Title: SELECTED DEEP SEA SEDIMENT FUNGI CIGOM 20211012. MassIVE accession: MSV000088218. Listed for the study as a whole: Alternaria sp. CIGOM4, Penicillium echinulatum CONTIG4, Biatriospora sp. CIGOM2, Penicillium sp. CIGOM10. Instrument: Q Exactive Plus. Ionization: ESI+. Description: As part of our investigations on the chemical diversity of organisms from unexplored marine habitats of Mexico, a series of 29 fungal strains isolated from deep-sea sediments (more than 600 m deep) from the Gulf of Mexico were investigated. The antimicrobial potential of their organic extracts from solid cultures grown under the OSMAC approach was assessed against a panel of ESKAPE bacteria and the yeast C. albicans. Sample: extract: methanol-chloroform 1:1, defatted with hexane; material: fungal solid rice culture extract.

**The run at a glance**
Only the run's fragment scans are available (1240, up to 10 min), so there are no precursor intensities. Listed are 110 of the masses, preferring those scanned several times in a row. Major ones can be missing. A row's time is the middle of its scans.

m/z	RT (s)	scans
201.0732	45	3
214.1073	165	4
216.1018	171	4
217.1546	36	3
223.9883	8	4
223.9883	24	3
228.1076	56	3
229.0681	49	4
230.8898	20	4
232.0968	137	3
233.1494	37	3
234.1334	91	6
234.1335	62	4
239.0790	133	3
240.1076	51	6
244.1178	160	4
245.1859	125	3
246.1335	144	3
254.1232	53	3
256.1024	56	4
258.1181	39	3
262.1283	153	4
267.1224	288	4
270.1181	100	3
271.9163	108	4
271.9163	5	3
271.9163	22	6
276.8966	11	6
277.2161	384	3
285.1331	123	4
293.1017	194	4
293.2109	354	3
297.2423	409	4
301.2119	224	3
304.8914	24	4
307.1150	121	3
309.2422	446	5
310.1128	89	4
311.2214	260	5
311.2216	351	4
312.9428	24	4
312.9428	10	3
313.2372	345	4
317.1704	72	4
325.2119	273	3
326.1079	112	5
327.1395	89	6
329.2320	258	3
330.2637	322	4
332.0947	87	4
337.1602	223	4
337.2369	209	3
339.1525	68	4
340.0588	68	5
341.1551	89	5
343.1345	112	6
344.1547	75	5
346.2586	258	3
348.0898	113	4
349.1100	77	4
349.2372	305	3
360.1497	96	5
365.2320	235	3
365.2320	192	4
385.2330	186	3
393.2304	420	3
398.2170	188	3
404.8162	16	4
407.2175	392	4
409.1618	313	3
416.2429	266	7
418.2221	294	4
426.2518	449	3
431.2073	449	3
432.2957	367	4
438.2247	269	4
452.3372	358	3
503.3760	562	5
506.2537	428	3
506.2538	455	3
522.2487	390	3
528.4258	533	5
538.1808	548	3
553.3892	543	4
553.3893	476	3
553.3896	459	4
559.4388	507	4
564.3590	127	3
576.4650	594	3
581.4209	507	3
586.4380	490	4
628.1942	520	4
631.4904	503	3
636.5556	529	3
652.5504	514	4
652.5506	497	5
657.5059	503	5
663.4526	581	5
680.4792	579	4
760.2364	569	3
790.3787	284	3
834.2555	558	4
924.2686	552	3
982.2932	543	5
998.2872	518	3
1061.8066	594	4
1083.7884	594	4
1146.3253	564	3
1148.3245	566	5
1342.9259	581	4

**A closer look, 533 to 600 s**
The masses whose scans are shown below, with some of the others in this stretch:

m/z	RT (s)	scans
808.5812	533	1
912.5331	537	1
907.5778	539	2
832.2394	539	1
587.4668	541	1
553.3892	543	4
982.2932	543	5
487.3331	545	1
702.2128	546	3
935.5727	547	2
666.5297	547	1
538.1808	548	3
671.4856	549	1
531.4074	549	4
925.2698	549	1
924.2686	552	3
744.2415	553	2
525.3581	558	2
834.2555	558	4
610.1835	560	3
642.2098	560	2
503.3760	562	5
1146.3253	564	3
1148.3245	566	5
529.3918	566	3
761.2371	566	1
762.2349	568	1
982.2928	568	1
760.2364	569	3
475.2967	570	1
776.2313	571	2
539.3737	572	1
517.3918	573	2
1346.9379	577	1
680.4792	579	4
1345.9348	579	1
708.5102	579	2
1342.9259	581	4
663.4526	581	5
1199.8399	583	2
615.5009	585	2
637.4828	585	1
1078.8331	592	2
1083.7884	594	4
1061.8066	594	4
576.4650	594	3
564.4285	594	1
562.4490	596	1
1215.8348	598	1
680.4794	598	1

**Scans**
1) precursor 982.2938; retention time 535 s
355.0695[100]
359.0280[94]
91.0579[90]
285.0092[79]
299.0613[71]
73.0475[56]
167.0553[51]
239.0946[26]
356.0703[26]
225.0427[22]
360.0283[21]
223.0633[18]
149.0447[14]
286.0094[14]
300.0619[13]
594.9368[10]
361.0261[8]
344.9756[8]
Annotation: Likely siloxane background ion.

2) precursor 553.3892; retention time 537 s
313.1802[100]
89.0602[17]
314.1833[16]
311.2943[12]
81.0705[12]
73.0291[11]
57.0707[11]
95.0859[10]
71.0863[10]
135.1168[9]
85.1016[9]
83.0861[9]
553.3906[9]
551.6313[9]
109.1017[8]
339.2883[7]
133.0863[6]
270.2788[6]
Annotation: Best ion formula, uncertain: C30H58NaO5S+. Another ion of the same compound would help confirm this.

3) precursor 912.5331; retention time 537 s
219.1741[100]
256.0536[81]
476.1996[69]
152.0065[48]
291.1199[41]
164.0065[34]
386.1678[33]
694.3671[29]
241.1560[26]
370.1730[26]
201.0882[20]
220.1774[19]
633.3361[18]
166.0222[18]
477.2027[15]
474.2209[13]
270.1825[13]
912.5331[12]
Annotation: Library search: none. Formula: undetermined.

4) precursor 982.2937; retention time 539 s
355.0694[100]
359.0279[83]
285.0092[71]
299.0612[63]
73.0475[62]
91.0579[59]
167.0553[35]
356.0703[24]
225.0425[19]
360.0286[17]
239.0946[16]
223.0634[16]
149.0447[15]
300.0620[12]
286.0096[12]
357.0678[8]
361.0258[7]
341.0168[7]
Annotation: Likely siloxane background ion.

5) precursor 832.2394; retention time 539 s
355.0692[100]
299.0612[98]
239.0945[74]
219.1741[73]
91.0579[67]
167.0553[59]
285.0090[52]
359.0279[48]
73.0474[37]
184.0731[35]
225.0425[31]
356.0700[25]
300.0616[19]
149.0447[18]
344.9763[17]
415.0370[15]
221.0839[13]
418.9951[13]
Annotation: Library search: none. Formula: undetermined. Fragments with one fitting formula: 149.0447 C5H9O5+.

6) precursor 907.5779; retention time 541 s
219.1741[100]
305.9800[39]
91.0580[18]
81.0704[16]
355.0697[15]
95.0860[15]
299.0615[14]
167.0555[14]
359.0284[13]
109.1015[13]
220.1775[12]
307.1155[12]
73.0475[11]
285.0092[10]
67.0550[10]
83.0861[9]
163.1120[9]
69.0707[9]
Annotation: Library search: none. Formula: undetermined. Fragments with one fitting formula: 163.1120 C11H15O+, 109.1015 C8H13+, 95.0860 C7H11+, 83.0861 C6H11+, 81.0704 C6H9+.

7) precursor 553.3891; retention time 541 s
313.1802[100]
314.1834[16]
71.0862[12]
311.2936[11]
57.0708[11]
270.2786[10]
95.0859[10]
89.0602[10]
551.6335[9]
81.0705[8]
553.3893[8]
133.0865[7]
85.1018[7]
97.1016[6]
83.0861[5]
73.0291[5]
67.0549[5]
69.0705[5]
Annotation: Best ion formula, uncertain: C30H58NaO5S+. Another ion of the same compound would help confirm this.

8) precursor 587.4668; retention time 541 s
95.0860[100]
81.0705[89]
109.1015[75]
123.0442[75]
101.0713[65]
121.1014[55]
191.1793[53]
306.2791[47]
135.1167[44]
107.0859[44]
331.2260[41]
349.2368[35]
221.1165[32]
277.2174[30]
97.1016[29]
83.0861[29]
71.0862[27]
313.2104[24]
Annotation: Ion formula C37H63O5+; adduct and structure open.
Annotated peaks: 71.0862 C5H11+; 81.0705 C6H9+; 83.0861 C6H11+; 95.0860 C7H11+; 97.1016 C7H13+; 107.0859 C8H11+; 109.1015 C8H13+; 121.1014 C9H13+; 123.0442 C7H7O2+; 135.1167 C10H15+; 191.1793 C14H23+; 277.2174 C18H29O2+

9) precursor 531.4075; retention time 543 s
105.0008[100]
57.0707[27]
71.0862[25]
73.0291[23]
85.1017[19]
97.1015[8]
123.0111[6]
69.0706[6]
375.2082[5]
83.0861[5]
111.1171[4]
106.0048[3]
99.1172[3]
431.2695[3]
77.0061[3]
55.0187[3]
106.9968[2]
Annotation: Likely CCCCCCCCCCCCOC(=O)CCSCCC(=O)OCCCCCCC(O)CCCCC or a close isomer (C30H58O5S, [M+H]+).
Annotated peaks: 57.0707 C4H9+; 69.0706 C5H9+; 71.0862 C5H11+; 73.0291 C3H5O2+; 83.0861 C6H11+; 85.1017 C6H13+; 97.1015 C7H13+; 105.0008 C3H5O2S+; 111.1171 C8H15+; 123.0111 C3H7O3S+

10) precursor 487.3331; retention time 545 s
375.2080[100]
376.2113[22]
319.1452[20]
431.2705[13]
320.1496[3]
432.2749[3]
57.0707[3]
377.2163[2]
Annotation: C30H48O3P+; most likely C30H47O3P as [M+H]+. No structure assigned.

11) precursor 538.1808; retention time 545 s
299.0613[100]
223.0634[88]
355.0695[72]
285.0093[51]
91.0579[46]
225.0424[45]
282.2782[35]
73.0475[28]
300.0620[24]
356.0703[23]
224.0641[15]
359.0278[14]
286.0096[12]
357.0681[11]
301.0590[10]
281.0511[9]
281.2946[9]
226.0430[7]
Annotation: Likely siloxane background ion.

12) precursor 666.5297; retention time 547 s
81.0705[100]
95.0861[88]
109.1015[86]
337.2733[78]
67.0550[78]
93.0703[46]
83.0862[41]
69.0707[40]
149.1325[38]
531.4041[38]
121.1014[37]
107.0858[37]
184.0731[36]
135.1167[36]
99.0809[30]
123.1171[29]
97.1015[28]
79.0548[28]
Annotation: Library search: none. Formula candidates: C39H72NO7+, score 0.74. If right, neutral C39H71NO7, [M+H]+. Assuming C39H72NO7+: fragments: 149.1325 C11H17+, 135.1167 C10H15+, 123.1171 C9H15+, 121.1014 C9H13+, 109.1015 C8H13+, 107.0858 C8H11+, 99.0809 C6H11O+, 97.1015 C7H13+, 95.0861 C7H11+, 93.0703 C7H9+, 83.0862 C6H11+, 81.0705 C6H9+, 79.0548 C6H7+, 69.0707 C5H9+, 67.0550 C5H7+.

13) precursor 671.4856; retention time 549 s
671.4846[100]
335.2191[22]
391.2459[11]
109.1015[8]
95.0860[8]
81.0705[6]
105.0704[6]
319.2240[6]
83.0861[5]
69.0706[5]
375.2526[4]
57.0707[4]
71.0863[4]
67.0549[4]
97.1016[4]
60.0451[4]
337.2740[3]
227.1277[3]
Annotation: Best ion formula, uncertain: C39H68NaO7+.
Annotated peaks: 57.0707 C4H9+; 67.0549 C5H7+; 69.0706 C5H9+; 71.0863 C5H11+; 81.0705 C6H9+; 83.0861 C6H11+; 95.0860 C7H11+; 97.1016 C7H13+; 105.0704 C8H9+; 109.1015 C8H13+; 227.1277 C12H19O4+; 335.2191 C18H32NaO4+; 337.2740 C21H37O3+; 391.2459 C21H36NaO5+; 671.4846 C39H68NaO7+ precursor

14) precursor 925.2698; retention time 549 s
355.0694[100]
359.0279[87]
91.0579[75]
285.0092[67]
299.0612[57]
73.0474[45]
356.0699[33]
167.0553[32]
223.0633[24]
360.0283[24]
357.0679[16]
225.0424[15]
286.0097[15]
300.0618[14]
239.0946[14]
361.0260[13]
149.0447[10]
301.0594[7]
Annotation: Likely siloxane background ion.

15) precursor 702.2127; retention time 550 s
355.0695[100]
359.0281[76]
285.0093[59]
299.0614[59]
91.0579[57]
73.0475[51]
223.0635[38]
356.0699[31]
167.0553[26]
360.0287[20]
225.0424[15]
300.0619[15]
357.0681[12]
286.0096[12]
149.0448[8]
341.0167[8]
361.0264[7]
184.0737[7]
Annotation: Likely siloxane background ion.

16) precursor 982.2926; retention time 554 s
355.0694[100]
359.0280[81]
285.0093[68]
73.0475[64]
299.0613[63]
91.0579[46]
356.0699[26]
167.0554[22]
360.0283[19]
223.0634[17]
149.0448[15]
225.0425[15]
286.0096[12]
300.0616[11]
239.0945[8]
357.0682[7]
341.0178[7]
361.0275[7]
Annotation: Likely siloxane background ion.

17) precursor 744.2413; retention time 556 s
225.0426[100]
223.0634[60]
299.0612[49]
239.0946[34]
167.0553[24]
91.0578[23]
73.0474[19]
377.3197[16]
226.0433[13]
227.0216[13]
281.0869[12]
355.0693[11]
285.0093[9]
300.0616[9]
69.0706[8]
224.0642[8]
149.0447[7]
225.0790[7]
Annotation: Likely siloxane background ion.

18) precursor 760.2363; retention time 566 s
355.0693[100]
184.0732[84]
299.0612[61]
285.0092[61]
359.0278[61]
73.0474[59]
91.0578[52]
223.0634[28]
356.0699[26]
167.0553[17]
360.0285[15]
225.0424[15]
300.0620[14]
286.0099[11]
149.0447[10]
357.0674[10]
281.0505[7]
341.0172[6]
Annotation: Likely siloxane background ion.

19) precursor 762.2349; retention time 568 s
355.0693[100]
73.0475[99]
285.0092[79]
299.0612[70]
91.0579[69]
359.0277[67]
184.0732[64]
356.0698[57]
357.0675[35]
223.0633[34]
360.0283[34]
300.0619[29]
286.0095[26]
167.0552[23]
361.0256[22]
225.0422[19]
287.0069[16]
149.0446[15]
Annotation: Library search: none. Formula: undetermined. Fragments with one fitting formula: 149.0446 C5H9O5+.

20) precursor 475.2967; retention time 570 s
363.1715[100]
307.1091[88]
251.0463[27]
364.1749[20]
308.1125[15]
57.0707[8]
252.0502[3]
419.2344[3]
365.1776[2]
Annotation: C28H44O4P+; most likely C28H43O4P as [M+H]+. No structure assigned.

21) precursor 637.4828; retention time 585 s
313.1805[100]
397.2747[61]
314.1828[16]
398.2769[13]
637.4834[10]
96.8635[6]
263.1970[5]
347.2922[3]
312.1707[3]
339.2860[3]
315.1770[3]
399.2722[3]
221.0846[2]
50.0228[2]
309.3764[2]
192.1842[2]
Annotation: Ion formula C36H70NaO5S+; adduct and structure open. Another ion of the same compound would help confirm this.

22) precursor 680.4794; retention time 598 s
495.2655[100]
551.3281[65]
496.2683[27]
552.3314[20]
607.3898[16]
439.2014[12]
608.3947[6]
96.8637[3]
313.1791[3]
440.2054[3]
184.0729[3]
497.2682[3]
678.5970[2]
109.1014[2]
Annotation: Best ion formula, uncertain: C42H67NO4P+.

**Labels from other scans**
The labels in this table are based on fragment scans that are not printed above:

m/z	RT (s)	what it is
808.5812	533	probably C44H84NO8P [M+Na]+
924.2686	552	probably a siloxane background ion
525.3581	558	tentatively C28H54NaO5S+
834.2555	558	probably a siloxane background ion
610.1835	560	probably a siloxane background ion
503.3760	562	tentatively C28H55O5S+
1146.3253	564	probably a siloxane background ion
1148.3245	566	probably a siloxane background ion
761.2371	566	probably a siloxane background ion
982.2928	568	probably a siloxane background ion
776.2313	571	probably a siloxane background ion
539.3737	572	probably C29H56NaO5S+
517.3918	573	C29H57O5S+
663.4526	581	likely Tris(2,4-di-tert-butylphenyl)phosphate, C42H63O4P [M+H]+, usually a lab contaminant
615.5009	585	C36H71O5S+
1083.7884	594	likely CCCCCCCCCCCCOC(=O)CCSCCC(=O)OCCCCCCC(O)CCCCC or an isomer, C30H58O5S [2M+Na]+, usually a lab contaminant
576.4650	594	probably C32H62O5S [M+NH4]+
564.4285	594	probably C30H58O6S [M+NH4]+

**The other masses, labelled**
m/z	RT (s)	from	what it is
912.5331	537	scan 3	unassigned
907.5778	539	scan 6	unassigned
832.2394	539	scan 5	unassigned
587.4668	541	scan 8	C37H63O5+
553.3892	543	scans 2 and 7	tentatively C30H58NaO5S+
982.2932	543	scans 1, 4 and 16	probably a siloxane background ion
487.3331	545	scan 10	probably C30H47O3P [M+H]+
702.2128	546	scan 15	probably a siloxane background ion
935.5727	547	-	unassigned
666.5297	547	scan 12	unassigned
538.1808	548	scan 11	probably a siloxane background ion
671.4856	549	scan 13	tentatively C39H68NaO7+
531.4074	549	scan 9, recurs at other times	likely CCCCCCCCCCCCOC(=O)CCSCCC(=O)OCCCCCCC(O)CCCCC or an isomer, C30H58O5S [M+H]+, usually a lab contaminant (perhaps background, or a peak's tail)
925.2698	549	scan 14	probably a siloxane background ion
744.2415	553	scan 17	probably a siloxane background ion
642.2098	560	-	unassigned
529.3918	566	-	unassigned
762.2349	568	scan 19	unassigned
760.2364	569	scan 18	probably a siloxane background ion
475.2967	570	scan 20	probably C28H43O4P [M+H]+
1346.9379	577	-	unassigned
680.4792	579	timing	probably [M+NH4]+ of the molecule that gives 663.4526 (likely Tris(2,4-di-tert-butylphenyl)phosphate), usually a lab contaminant
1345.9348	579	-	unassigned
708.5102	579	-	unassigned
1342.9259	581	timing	probably [2M+NH4]+ of the molecule that gives 663.4526 (likely Tris(2,4-di-tert-butylphenyl)phosphate), usually a lab contaminant
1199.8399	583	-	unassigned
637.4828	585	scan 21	probably C36H70NaO5S+
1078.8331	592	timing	probably [2M+NH4]+ of the molecule that gives 1083.7884 (likely CCCCCCCCCCCCOC(=O)CCSCCC(=O)OCCCCCCC(O)CCCCC or an isomer), usually a lab contaminant
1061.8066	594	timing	probably [2M+H]+ of the molecule that gives 1083.7884 (likely CCCCCCCCCCCCOC(=O)CCSCCC(=O)OCCCCCCC(O)CCCCC or an isomer), usually a lab contaminant
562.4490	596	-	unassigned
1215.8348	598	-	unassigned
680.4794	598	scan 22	tentatively C42H67NO4P+

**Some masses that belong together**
- At 581 s, 3 masses probably come from one molecule, likely Tris(2,4-di-tert-butylphenyl)phosphate (C42H63O4P), usually a lab contaminant: 663.4526 [M+H]+, 680.4792 [M+NH4]+ and 1342.9259 [2M+NH4]+.
- At 594 s, 3 masses probably come from one molecule, likely CCCCCCCCCCCCOC(=O)CCSCCC(=O)OCCCCCCC(O)CCCCC or an isomer (C30H58O5S), usually a lab contaminant: 1083.7884 [2M+Na]+, 1061.8066 [2M+H]+ and 1078.8331 [2M+NH4]+.